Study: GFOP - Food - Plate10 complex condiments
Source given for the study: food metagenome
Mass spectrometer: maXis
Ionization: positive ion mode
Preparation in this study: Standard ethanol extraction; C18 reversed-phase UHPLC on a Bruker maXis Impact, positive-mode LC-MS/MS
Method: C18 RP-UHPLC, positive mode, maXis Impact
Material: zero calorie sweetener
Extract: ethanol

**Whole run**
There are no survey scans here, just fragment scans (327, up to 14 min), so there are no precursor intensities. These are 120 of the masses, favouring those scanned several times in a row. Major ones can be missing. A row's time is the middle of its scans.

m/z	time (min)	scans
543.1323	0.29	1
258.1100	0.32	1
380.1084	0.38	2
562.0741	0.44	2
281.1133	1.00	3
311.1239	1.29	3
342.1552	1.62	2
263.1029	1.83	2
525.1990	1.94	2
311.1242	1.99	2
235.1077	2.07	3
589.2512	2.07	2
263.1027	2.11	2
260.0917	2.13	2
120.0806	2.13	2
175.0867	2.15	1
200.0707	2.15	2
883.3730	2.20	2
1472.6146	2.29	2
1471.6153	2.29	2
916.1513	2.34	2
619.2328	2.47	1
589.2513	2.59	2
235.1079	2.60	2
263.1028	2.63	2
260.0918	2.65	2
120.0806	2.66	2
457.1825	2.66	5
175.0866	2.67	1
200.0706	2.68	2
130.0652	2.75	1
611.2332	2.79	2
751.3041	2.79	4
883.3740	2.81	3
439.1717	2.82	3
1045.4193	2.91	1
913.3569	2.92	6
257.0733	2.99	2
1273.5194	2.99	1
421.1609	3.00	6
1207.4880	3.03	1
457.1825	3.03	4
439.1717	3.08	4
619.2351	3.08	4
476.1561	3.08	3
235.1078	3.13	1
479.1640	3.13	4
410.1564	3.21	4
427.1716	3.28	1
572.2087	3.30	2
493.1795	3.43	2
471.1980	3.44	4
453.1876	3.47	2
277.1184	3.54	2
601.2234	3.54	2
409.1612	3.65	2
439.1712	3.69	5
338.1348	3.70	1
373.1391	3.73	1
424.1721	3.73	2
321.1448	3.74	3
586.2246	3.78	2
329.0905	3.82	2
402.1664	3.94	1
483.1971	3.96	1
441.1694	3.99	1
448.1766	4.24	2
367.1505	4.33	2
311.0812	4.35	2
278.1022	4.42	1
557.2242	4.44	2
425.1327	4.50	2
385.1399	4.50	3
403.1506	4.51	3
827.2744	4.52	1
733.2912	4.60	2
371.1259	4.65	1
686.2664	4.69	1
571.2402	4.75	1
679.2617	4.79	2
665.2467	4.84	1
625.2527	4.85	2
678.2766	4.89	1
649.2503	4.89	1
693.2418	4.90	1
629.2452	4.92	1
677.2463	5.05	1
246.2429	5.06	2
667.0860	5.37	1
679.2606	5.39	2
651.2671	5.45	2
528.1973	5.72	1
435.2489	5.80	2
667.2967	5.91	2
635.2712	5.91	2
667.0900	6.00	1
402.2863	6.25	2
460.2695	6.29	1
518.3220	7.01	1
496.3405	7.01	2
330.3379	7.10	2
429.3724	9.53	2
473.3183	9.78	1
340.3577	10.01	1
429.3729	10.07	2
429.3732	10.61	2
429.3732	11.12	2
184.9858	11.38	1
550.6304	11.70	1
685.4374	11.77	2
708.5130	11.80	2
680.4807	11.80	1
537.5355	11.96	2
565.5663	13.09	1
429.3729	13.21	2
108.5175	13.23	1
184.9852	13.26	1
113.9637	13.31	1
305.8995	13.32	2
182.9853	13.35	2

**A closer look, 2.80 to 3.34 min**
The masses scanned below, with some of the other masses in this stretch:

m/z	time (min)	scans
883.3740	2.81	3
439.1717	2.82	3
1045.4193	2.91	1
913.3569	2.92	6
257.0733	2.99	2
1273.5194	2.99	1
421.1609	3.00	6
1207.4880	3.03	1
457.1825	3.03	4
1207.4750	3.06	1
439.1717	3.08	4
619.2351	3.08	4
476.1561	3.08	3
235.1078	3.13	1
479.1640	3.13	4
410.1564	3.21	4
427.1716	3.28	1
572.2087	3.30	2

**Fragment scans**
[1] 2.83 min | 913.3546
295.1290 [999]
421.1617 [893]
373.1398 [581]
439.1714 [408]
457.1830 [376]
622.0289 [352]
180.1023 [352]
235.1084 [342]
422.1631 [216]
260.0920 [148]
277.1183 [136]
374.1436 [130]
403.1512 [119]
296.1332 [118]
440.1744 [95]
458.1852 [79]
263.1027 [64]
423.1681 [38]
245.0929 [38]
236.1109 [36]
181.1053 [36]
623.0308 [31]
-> Tentative composition C40H57N4O20+. Another ion of the same compound would help confirm this. (p = 0.66).
Peak assignments:
m/z 457.1830 C20H29N2O10+
m/z 439.1714 C20H27N2O9+
m/z 421.1617 C20H25N2O8+
m/z 403.1512 C20H23N2O7+
m/z 373.1398 C19H21N2O6+
m/z 295.1290 C14H19N2O5+
m/z 277.1183 C14H17N2O4+
m/z 263.1027 C13H15N2O4+
m/z 260.0920 C14H14NO4+
m/z 235.1084 C12H15N2O3+

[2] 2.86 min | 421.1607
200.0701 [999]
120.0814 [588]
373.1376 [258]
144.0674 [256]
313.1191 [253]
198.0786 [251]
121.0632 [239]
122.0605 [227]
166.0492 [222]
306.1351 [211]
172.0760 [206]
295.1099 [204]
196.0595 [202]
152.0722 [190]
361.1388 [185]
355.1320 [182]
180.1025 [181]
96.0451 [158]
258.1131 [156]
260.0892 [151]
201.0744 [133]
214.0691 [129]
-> Tentative composition C20H25N2O8+. Another ion of the same compound would help confirm this. (p = 0.83).
Peak assignments:
m/z 373.1376 C19H21N2O6+ loss of CH4O2
m/z 361.1388 C18H21N2O6+ loss of C2H4O2
m/z 313.1191 C17H17N2O4+
m/z 306.1351 C19H18N2O2+•
m/z 260.0892 C11H16O7+•
m/z 258.1131 C15H16NO3+
m/z 198.0786 C12H10N2O+•
m/z 196.0595 C9H10NO4+
m/z 172.0760 C11H10NO+
m/z 166.0492 C8H8NO3+
m/z 144.0674 C9H8N2+•
m/z 122.0605 C7H8NO+
m/z 96.0451 C5H6NO+

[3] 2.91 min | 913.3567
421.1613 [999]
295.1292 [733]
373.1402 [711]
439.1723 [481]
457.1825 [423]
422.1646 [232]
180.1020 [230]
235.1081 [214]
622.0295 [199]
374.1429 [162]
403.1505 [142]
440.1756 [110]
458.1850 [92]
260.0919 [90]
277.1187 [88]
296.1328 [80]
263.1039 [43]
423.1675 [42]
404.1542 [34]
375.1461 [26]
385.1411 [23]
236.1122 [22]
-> The ion is C40H57N4O20+. (p = 0.91). Class: Carboxylic acids and derivatives. Another ion of the same compound would help confirm this.
Peak assignments:
m/z 457.1825 C20H29N2O10+
m/z 439.1723 C20H27N2O9+
m/z 421.1613 C20H25N2O8+
m/z 403.1505 C20H23N2O7+
m/z 373.1402 C19H21N2O6+
m/z 295.1292 C14H19N2O5+
m/z 277.1187 C14H17N2O4+
m/z 260.0919 C14H14NO4+
m/z 235.1081 C12H15N2O3+

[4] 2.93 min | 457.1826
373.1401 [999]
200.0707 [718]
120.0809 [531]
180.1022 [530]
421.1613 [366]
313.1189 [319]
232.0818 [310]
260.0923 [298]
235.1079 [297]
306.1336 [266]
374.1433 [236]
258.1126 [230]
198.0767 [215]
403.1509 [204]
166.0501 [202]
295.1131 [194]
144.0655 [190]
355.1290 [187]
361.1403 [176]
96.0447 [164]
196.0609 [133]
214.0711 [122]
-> C20H29N2O10+; most likely C20H28N2O10 as [M+H]+. No structure assigned. (p = 0.97). Class: Carboxylic acids and derivatives.
Possible structures for C20H28N2O10 [M+H]+ (probability):
COC(=O)C(Cc1ccccc1)NC(=O)C(CC(=O)O)NCC(=O)C(O)C(O)C(O)CO (in silico) 0.17
COC(=O)C(Cc1ccccc1)NC(=O)C(N)CC(=O)OC(C=O)C(O)C(O)C(O)CO 0.05
COC(=O)C(Cc1ccccc1)NC(=O)C(N)CC(=O)OCC(=O)C(O)C(O)C(O)CO 0.03
other 0.75
Peak assignments:
m/z 421.1613 C20H25N2O8+ loss of 2 H2O
m/z 403.1509 C20H23N2O7+ loss of 3 H2O
m/z 373.1401 C19H21N2O6+
m/z 361.1403 C18H21N2O6+
m/z 355.1290 C19H19N2O5+
m/z 313.1189 C17H17N2O4+
m/z 306.1336 C16H20NO5+
m/z 295.1131 C10H19N2O8+
m/z 260.0923 C14H14NO4+
m/z 258.1126 C15H16NO3+
m/z 235.1079 C12H15N2O3+
m/z 232.0818 C9H14NO6+
m/z 214.0711 C9H12NO5+
m/z 198.0767 C9H12NO4+
m/z 196.0609 C9H10NO4+
m/z 166.0501 C8H8NO3+
m/z 144.0655 C6H10NO3+
m/z 96.0447 C5H6NO+

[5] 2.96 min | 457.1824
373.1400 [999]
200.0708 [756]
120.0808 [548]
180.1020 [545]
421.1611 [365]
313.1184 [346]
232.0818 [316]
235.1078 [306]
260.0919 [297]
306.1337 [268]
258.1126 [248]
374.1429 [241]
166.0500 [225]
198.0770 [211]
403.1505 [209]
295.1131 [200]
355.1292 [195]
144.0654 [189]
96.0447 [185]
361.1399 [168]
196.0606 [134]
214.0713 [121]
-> C20H29N2O10+; most likely C20H28N2O10 as [M+H]+. No structure assigned. (p = 0.97). Class: Carboxylic acids and derivatives.
Possible structures for C20H28N2O10 [M+H]+ (probability):
COC(=O)C(Cc1ccccc1)NC(=O)C(CC(=O)O)NCC(=O)C(O)C(O)C(O)CO (in silico) 0.17
COC(=O)C(Cc1ccccc1)NC(=O)C(N)CC(=O)OC(C=O)C(O)C(O)C(O)CO 0.05
COC(=O)C(Cc1ccccc1)NC(=O)C(N)CC(=O)OCC(=O)C(O)C(O)C(O)CO 0.03
other 0.75
Peak assignments:
m/z 421.1611 C20H25N2O8+ loss of 2 H2O
m/z 403.1505 C20H23N2O7+ loss of 3 H2O
m/z 373.1400 C19H21N2O6+
m/z 361.1399 C18H21N2O6+
m/z 355.1292 C19H19N2O5+
m/z 313.1184 C17H17N2O4+
m/z 306.1337 C16H20NO5+
m/z 295.1131 C10H19N2O8+
m/z 260.0919 C14H14NO4+
m/z 258.1126 C15H16NO3+
m/z 235.1078 C12H15N2O3+
m/z 232.0818 C9H14NO6+
m/z 214.0713 C9H12NO5+
m/z 198.0770 C9H12NO4+
m/z 196.0606 C9H10NO4+
m/z 166.0500 C8H8NO3+
m/z 144.0654 C6H10NO3+
m/z 96.0447 C5H6NO+

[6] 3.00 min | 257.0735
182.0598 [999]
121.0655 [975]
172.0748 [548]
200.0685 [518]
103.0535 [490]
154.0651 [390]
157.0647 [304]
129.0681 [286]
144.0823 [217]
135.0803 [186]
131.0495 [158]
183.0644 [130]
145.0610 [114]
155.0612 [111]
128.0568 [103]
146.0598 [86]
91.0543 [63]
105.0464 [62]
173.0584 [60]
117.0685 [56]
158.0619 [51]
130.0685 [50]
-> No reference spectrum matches. Formula: undetermined. By mass alone: 145.0610 C5H9N2O3+, 103.0535 C8H7+, 91.0543 C7H7+.

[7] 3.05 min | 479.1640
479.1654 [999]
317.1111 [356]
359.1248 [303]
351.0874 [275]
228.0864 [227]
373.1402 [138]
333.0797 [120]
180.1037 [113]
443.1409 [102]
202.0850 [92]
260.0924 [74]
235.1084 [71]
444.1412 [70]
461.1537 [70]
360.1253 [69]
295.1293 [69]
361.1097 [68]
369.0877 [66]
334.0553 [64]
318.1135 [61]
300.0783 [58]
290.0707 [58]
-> C20H28N2NaO10+; most likely C20H28N2O10 as [M+Na]+. No structure assigned. (p = 0.91). Class: Carboxylic acids and derivatives. Another ion of the same compound would help confirm this.
Peak assignments:
m/z 479.1654 precursor
m/z 461.1537 C20H26N2NaO9+ loss of H2O
m/z 373.1402 C19H21N2O6+
m/z 361.1097 C13H22NaO10+
m/z 359.1248 C18H19N2O6+
m/z 333.0797 C11H18NaO10+
m/z 317.1111 C14H18N2NaO5+
m/z 260.0924 C14H14NO4+
m/z 228.0864 C10H14NO5+

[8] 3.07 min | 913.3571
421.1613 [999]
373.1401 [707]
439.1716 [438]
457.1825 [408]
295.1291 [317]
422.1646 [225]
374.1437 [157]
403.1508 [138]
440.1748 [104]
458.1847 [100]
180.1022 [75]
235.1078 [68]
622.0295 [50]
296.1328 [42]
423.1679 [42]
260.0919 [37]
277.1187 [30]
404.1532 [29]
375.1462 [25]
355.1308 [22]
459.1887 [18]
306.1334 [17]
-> Tentative composition C40H57N4O20+. (p = 0.90). Class: Carboxylic acids and derivatives. Another ion of the same compound would help confirm this.
Peak assignments:
m/z 457.1825 C20H29N2O10+
m/z 439.1716 C20H27N2O9+
m/z 421.1613 C20H25N2O8+
m/z 403.1508 C20H23N2O7+
m/z 373.1401 C19H21N2O6+
m/z 295.1291 C14H19N2O5+
m/z 235.1078 C12H15N2O3+

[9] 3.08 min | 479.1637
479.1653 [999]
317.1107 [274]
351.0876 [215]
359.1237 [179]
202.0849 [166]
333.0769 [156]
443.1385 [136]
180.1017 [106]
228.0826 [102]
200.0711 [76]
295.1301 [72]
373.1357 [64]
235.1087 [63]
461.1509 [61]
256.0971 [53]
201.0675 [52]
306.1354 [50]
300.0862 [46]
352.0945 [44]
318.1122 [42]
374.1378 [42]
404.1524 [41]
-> C20H28N2NaO10+; most likely C20H28N2O10 as [M+Na]+. No structure assigned. (p = 0.91). Class: Carboxylic acids and derivatives. Another ion of the same compound would help confirm this.
Peak assignments:
m/z 479.1653 precursor
m/z 461.1509 C20H26N2NaO9+ loss of H2O
m/z 373.1357 C17H22N2NaO6+
m/z 359.1237 C18H19N2O6+
m/z 317.1107 C14H18N2NaO5+
m/z 306.1354 C19H18N2O2+•
m/z 256.0971 C15H14NO3+

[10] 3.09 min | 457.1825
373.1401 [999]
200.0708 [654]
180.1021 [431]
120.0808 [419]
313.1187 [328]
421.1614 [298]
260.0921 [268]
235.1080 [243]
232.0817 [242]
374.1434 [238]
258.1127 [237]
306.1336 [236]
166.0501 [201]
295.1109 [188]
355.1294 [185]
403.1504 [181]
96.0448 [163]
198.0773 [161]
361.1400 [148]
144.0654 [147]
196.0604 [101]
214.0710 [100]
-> C20H29N2O10+; most likely C20H28N2O10 as [M+H]+. No structure assigned. (p = 0.97). Class: Carboxylic acids and derivatives.
Possible structures for C20H28N2O10 [M+H]+ (probability):
COC(=O)C(Cc1ccccc1)NC(=O)C(CC(=O)O)NCC(=O)C(O)C(O)C(O)CO (in silico) 0.17
COC(=O)C(Cc1ccccc1)NC(=O)C(N)CC(=O)OC(C=O)C(O)C(O)C(O)CO 0.05
COC(=O)C(Cc1ccccc1)NC(=O)C(N)CC(=O)OCC(=O)C(O)C(O)C(O)CO 0.03
other 0.75
Peak assignments:
m/z 421.1614 C20H25N2O8+ loss of 2 H2O
m/z 403.1504 C20H23N2O7+ loss of 3 H2O
m/z 373.1401 C19H21N2O6+
m/z 361.1400 C18H21N2O6+
m/z 355.1294 C19H19N2O5+
m/z 313.1187 C17H17N2O4+
m/z 306.1336 C16H20NO5+
m/z 260.0921 C14H14NO4+
m/z 258.1127 C15H16NO3+
m/z 235.1080 C12H15N2O3+
m/z 232.0817 C9H14NO6+
m/z 214.0710 C9H12NO5+
m/z 196.0604 C9H10NO4+
m/z 166.0501 C8H8NO3+
m/z 144.0654 C6H10NO3+
m/z 96.0448 C5H6NO+

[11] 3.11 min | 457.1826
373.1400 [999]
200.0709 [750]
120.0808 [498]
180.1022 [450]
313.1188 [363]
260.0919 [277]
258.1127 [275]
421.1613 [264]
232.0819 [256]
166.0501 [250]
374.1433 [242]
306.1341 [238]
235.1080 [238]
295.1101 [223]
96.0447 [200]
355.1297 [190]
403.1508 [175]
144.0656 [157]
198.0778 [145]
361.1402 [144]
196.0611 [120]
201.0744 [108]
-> C20H29N2O10+; most likely C20H28N2O10 as [M+H]+. No structure assigned. (p = 0.97). Class: Carboxylic acids and derivatives.
Possible structures for C20H28N2O10 [M+H]+ (probability):
COC(=O)C(Cc1ccccc1)NC(=O)C(CC(=O)O)NCC(=O)C(O)C(O)C(O)CO (in silico) 0.17
COC(=O)C(Cc1ccccc1)NC(=O)C(N)CC(=O)OC(C=O)C(O)C(O)C(O)CO 0.05
COC(=O)C(Cc1ccccc1)NC(=O)C(N)CC(=O)OCC(=O)C(O)C(O)C(O)CO 0.03
other 0.75
Peak assignments:
m/z 421.1613 C20H25N2O8+ loss of 2 H2O
m/z 403.1508 C20H23N2O7+ loss of 3 H2O
m/z 373.1400 C19H21N2O6+
m/z 361.1402 C18H21N2O6+
m/z 355.1297 C19H19N2O5+
m/z 313.1188 C17H17N2O4+
m/z 306.1341 C16H20NO5+
m/z 260.0919 C14H14NO4+
m/z 258.1127 C15H16NO3+
m/z 235.1080 C12H15N2O3+
m/z 232.0819 C9H14NO6+
m/z 198.0778 C12H10N2O+•
m/z 196.0611 C9H10NO4+
m/z 166.0501 C8H8NO3+
m/z 144.0656 C6H10NO3+
m/z 96.0447 C5H6NO+

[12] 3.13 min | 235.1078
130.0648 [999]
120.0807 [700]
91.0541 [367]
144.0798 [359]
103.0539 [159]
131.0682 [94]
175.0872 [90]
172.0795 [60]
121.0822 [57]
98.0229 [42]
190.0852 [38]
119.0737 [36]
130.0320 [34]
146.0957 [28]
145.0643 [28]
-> The ion is C12H15N2O3+. (p = 0.99). Class: Carboxylic acids and derivatives.
Peak assignments:
m/z 175.0872 C10H11N2O+ loss of C2H4O2
m/z 144.0798 C10H10N+ loss of C2H5NO3
m/z 130.0648 C9H8N+
m/z 103.0539 C8H7+
m/z 98.0229 C4H4NO2+
m/z 91.0541 C7H7+

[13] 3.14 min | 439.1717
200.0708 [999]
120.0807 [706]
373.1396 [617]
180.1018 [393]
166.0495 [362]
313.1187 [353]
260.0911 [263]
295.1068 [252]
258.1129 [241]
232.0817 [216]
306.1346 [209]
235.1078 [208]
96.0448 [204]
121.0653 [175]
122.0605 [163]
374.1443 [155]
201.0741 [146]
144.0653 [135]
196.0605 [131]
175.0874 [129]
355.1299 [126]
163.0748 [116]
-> This mass peaks at the same time as that of scan 4, and together they fit one molecule, C20H28N2O10, as [M+H]+ there and [M+H-H2O]+ here. So this ion is probably C20H27N2O9+.
Peak assignments:
m/z 373.1396 C19H21N2O6+
m/z 355.1299 C19H19N2O5+
m/z 313.1187 C17H17N2O4+
m/z 306.1346 C16H20NO5+
m/z 295.1068 C17H15N2O3+
m/z 260.0911 C14H14NO4+
m/z 258.1129 C15H16NO3+
m/z 235.1078 C12H15N2O3+
m/z 232.0817 C9H14NO6+
m/z 196.0605 C9H10NO4+
m/z 175.0874 C10H11N2O+
m/z 166.0495 C8H8NO3+
m/z 163.0748 C10H11O2+
m/z 144.0653 C6H10NO3+
m/z 122.0605 C7H8NO+
m/z 121.0653 C8H9O+
m/z 96.0448 C5H6NO+

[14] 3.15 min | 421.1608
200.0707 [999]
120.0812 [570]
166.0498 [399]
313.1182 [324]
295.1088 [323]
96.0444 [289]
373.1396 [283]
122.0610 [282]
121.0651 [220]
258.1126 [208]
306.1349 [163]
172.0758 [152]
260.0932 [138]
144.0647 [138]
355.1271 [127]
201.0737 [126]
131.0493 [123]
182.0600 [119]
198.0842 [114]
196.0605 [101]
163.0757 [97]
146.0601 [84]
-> This mass peaks at the same time as that of scan 4, and the two masses fit one molecule, C20H28N2O10, as [M+H]+ there and [M+H-2H2O]+ here. That would make the ion C20H25N2O8+.
Peak assignments:
m/z 373.1396 C19H21N2O6+ loss of CH4O2
m/z 355.1271 C16H21NO8+•
m/z 313.1182 C17H17N2O4+
m/z 306.1349 C16H20NO5+
m/z 295.1088 C17H15N2O3+
m/z 260.0932 C17H12N2O+•
m/z 258.1126 C15H16NO3+
m/z 196.0605 C9H10NO4+
m/z 182.0600 C12H8NO+
m/z 172.0758 C11H10NO+
m/z 166.0498 C8H8NO3+
m/z 163.0757 C10H11O2+
m/z 146.0601 C9H8NO+
m/z 144.0647 C6H10NO3+
m/z 131.0493 C9H7O+
m/z 122.0610 C7H8NO+
m/z 121.0651 C8H9O+
m/z 96.0444 C5H6NO+

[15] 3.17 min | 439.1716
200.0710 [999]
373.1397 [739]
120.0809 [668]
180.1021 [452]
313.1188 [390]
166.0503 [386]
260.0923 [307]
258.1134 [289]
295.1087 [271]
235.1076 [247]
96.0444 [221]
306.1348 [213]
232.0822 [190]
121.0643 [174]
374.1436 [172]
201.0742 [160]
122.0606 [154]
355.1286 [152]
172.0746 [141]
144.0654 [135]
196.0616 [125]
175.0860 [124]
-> This mass peaks at the same time as that of scan 4, and together they fit one molecule, C20H28N2O10, as [M+H]+ there and [M+H-H2O]+ here. So this ion is probably C20H27N2O9+.
Peak assignments:
m/z 373.1397 C19H21N2O6+
m/z 355.1286 C19H19N2O5+
m/z 313.1188 C17H17N2O4+
m/z 306.1348 C16H20NO5+
m/z 295.1087 C17H15N2O3+
m/z 260.0923 C14H14NO4+
m/z 258.1134 C15H16NO3+
m/z 235.1076 C12H15N2O3+
m/z 232.0822 C9H14NO6+
m/z 175.0860 C10H11N2O+
m/z 166.0503 C8H8NO3+
m/z 144.0654 C6H10NO3+
m/z 122.0606 C7H8NO+
m/z 121.0643 C8H9O+
m/z 96.0444 C5H6NO+

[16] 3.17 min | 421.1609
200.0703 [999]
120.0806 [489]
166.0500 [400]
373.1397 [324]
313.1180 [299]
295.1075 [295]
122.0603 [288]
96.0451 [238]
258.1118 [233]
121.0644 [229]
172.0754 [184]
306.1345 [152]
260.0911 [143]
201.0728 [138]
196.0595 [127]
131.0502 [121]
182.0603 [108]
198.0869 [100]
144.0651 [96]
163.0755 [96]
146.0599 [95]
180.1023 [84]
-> This mass peaks at the same time as that of scan 4, and together they fit one molecule, C20H28N2O10, as [M+H]+ there and [M+H-2H2O]+ here. That would make the ion C20H25N2O8+.
Peak assignments:
m/z 373.1397 C19H21N2O6+ loss of CH4O2
m/z 313.1180 C17H17N2O4+
m/z 306.1345 C16H20NO5+
m/z 295.1075 C17H15N2O3+
m/z 260.0911 C14H14NO4+
m/z 258.1118 C15H16NO3+
m/z 196.0595 C9H10NO4+
m/z 182.0603 C12H8NO+
m/z 172.0754 C11H10NO+
m/z 166.0500 C8H8NO3+
m/z 163.0755 C10H11O2+
m/z 146.0599 C9H8NO+
m/z 144.0651 C6H10NO3+
m/z 122.0603 C7H8NO+
m/z 121.0644 C8H9O+
m/z 96.0451 C5H6NO+

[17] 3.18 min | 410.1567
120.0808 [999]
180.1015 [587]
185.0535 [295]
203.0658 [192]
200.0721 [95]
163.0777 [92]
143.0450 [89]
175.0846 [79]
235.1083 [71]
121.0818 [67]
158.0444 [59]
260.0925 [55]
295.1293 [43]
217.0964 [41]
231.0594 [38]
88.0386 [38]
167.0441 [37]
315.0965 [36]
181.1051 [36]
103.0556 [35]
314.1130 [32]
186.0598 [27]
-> C18H24N3O8+; most likely C18H23N3O8 as [M+H]+. No structure assigned. (p = 1.00).
Possible structures for C18H23N3O8 [M+H]+ (probability):
COC(=O)C(Cc1ccccc1)NC(=O)C(CC(=O)O)NC(=O)C(N)CC(=O)O (in silico) 0.23
other 0.77
Peak assignments:
m/z 295.1293 C14H19N2O5+
m/z 260.0925 C14H14NO4+
m/z 235.1083 C12H15N2O3+
m/z 217.0964 C12H13N2O2+
m/z 203.0658 C7H11N2O5+
m/z 158.0444 C6H8NO4+
m/z 143.0450 C5H7N2O3+

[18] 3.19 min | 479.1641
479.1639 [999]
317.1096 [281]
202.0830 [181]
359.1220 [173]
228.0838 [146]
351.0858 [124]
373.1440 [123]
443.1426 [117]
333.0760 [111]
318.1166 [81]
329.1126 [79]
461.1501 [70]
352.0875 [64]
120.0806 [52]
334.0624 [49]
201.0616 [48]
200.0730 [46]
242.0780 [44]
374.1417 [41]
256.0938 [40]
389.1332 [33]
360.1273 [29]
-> C20H28N2NaO10+; most likely C20H28N2O10 as [M+Na]+. No structure assigned. (p = 0.82). Class: Carboxylic acids and derivatives. Another ion of the same compound would help confirm this.
Peak assignments:
m/z 479.1639 precursor
m/z 374.1417 C14H25NNaO9+
m/z 359.1220 C16H20N2NaO6+
m/z 352.0875 C13H17N2NaO8+•
m/z 329.1126 C17H17N2O5+
m/z 318.1166 C11H21NNaO8+
m/z 317.1096 C14H18N2NaO5+
m/z 256.0938 C13H15NNaO3+
m/z 242.0780 C12H13NNaO3+
m/z 228.0838 C8H15NNaO5+
m/z 202.0830 C10H13NNaO2+

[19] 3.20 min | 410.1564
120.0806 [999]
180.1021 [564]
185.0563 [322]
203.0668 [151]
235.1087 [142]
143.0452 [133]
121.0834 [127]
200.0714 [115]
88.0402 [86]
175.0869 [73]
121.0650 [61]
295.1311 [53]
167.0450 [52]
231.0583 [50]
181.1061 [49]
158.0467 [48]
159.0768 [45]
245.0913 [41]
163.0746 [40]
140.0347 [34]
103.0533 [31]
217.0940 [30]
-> C18H24N3O8+; most likely C18H23N3O8 as [M+H]+. No structure assigned. (p = 1.00).
Possible structures for C18H23N3O8 [M+H]+ (probability):
COC(=O)C(Cc1ccccc1)NC(=O)C(CC(=O)O)NC(=O)C(N)CC(=O)O (in silico) 0.23
other 0.77
Peak assignments:
m/z 245.0913 C13H13N2O3+
m/z 235.1087 C12H15N2O3+
m/z 203.0668 C7H11N2O5+
m/z 185.0563 C7H9N2O4+
m/z 175.0869 C10H11N2O+
m/z 167.0450 C7H7N2O3+
m/z 163.0746 C10H11O2+
m/z 159.0768 C6H11N2O3+
m/z 143.0452 C5H7N2O3+
m/z 121.0650 C8H9O+
m/z 88.0402 C3H6NO2+

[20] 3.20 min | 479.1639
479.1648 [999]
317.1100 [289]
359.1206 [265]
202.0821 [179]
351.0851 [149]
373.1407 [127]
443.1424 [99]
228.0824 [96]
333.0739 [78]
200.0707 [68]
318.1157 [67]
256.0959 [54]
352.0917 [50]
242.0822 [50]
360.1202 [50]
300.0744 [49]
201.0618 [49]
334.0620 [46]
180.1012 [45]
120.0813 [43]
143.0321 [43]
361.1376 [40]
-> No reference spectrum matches. Formula: undetermined. Mass differences fit 2 H2O to 443.1424, C6H10O5 to 317.1100.

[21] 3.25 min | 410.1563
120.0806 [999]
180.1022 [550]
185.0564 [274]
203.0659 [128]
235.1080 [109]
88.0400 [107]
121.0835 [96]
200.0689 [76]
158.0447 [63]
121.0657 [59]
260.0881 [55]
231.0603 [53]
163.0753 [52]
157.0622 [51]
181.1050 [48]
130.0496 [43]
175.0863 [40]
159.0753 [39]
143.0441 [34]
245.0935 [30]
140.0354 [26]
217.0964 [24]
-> C18H24N3O8+; most likely C18H23N3O8 as [M+H]+. No structure assigned. (p = 1.00).
Possible structures for C18H23N3O8 [M+H]+ (probability):
COC(=O)C(Cc1ccccc1)NC(=O)C(CC(=O)O)NC(=O)C(N)CC(=O)O (in silico) 0.23
other 0.77
Peak assignments:
m/z 260.0881 C9H14N3O6+
m/z 235.1080 C12H15N2O3+
m/z 231.0603 C8H11N2O6+
m/z 203.0659 C7H11N2O5+
m/z 185.0564 C7H9N2O4+
m/z 175.0863 C10H11N2O+
m/z 163.0753 C10H11O2+
m/z 158.0447 C6H8NO4+
m/z 130.0496 C5H8NO3+
m/z 121.0657 C8H9O+
m/z 88.0400 C3H6NO2+

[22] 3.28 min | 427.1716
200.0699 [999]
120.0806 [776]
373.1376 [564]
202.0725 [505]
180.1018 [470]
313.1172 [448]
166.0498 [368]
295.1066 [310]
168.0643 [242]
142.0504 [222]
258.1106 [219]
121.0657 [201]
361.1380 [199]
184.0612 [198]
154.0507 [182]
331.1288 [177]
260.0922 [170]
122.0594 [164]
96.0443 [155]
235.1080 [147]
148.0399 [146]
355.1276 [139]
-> C19H27N2O9+; most likely C19H26N2O9 as [M+H]+. No structure assigned. (p = 0.84). Class: Carboxylic acids and derivatives.
Possible structures for C19H26N2O9 [M+H]+ (probability):
COC(=O)C(Cc1ccccc1)NC(=O)C(CC(=O)O)NCC(=O)C(O)C(O)CO (in silico) 0.08
COC(=O)C(Cc1ccccc1)NC(=O)C(CC(=O)O)NCC1(O)OCC(O)C1O (in silico) 0.04
other 0.88
Peak assignments:
m/z 373.1376 C16H23NO9+•
m/z 361.1380 C18H21N2O6+
m/z 355.1276 C19H19N2O5+
m/z 331.1288 C17H19N2O5+
m/z 313.1172 C17H17N2O4+
m/z 295.1066 C17H15N2O3+
m/z 260.0922 C14H14NO4+
m/z 258.1106 C12H18O6+•
m/z 235.1080 C12H15N2O3+
m/z 184.0612 C8H10NO4+
m/z 166.0498 C8H8NO3+
m/z 154.0507 C7H8NO3+
m/z 148.0399 C8H6NO2+
m/z 142.0504 C6H8NO3+
m/z 122.0594 C7H8NO+
m/z 121.0657 C8H9O+
m/z 96.0443 C5H6NO+

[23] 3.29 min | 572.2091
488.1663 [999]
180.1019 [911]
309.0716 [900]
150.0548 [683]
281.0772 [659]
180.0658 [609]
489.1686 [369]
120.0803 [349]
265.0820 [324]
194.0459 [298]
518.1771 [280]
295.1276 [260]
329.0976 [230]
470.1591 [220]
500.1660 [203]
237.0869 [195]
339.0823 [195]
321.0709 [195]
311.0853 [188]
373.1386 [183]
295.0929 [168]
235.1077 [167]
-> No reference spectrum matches. Formula candidates: C20H40NNaO14P+, score 0.10. Mass differences fit 3 H2O to 518.1771.

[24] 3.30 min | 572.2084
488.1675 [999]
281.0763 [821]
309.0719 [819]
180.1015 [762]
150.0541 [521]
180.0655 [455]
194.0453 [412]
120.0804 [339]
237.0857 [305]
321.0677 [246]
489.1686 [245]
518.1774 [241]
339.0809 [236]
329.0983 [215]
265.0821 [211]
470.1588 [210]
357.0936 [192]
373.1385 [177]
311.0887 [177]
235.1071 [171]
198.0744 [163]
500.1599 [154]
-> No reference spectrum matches. Formula: undetermined. Mass differences fit 3 H2O to 518.1774.

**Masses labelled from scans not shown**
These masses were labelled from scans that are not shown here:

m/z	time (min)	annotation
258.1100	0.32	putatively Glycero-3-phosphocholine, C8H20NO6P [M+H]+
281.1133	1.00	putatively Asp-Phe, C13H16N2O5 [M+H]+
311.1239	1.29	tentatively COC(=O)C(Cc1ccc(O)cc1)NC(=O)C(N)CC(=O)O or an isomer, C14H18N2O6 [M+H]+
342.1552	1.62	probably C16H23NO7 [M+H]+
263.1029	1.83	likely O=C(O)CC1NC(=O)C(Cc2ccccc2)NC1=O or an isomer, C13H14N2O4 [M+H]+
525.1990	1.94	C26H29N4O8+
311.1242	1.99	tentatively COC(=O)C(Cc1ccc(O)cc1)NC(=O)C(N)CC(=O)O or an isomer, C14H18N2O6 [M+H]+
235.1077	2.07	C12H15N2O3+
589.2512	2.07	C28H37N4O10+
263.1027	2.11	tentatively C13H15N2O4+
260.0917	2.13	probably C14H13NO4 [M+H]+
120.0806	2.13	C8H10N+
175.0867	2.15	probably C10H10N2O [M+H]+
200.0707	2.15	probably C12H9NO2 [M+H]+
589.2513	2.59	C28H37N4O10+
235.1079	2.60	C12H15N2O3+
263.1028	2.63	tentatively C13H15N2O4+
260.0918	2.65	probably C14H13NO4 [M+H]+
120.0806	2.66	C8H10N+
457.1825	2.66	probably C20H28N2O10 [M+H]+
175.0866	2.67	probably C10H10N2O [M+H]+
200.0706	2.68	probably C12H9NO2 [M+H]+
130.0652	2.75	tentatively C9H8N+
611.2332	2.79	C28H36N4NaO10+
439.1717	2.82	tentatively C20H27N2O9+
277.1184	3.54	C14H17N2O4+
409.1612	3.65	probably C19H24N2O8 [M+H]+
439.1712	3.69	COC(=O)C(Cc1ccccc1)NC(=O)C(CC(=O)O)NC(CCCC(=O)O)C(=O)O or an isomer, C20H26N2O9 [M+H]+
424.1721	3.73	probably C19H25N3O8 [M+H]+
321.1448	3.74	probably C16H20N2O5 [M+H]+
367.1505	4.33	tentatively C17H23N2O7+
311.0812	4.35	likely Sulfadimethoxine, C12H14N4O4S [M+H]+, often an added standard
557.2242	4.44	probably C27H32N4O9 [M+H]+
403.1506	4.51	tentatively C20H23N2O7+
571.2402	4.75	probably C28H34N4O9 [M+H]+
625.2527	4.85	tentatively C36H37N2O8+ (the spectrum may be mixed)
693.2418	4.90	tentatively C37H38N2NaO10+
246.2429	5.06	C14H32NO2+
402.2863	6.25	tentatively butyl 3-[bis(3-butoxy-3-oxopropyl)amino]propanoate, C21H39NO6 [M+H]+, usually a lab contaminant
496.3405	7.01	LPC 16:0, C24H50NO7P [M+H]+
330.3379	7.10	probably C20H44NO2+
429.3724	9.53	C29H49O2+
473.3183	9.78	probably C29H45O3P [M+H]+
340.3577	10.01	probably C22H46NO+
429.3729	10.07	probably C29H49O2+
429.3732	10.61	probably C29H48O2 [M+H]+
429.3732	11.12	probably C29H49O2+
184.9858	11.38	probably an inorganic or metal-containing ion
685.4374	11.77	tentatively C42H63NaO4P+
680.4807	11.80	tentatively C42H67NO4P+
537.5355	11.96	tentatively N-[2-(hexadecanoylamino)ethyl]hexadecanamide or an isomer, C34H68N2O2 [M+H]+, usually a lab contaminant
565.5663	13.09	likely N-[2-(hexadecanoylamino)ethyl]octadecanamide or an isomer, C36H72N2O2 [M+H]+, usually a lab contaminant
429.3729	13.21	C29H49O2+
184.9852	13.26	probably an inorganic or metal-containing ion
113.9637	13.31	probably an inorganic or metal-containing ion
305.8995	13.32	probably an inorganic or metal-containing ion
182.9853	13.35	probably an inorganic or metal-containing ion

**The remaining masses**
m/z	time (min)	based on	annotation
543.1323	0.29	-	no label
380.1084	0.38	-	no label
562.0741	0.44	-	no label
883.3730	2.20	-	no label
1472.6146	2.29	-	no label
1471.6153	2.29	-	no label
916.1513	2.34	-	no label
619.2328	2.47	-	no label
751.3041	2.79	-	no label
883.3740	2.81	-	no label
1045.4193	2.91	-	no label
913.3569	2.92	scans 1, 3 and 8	tentatively C40H57N4O20+
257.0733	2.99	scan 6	no label
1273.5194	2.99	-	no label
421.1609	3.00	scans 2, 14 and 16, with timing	probably [M+H-2H2O]+ of the molecule that gives 457.1825 (C20H28N2O10)
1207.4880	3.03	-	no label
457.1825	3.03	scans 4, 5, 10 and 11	probably C20H28N2O10 [M+H]+
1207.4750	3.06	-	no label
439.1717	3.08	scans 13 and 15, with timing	probably [M+H-H2O]+ of the molecule that gives 457.1825 (C20H28N2O10)
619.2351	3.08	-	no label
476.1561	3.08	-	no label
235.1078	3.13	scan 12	C12H15N2O3+
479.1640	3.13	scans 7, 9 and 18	probably C20H28N2O10 [M+Na]+
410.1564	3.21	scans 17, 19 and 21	probably C18H23N3O8 [M+H]+
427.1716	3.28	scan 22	probably C19H26N2O9 [M+H]+
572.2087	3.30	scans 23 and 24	no label
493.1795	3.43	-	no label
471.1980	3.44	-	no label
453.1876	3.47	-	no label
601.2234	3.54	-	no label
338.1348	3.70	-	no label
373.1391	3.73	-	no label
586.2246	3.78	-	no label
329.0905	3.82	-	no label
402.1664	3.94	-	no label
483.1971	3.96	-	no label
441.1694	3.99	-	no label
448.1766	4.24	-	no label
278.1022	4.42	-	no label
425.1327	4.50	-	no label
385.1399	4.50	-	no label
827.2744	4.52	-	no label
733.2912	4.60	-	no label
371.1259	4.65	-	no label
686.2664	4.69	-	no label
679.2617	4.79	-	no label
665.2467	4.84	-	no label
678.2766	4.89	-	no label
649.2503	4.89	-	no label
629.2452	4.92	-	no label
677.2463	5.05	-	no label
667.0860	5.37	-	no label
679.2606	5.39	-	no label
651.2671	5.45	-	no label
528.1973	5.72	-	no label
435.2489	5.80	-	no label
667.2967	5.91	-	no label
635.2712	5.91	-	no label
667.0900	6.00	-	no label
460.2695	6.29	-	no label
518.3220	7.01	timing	probably [M+Na]+ of the molecule that gives 496.3405 (LPC 16:0)
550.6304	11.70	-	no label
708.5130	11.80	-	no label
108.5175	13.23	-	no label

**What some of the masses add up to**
- At 3.03 min, 3 masses probably come from one molecule, C20H28N2O10: 457.1825 [M+H]+, 439.1717 [M+H-H2O]+ and 421.1609 [M+H-2H2O]+.
- At 7.01 min, 2 masses probably come from one molecule, LPC 16:0 (C24H50NO7P): 496.3405 [M+H]+ and 518.3220 [M+Na]+.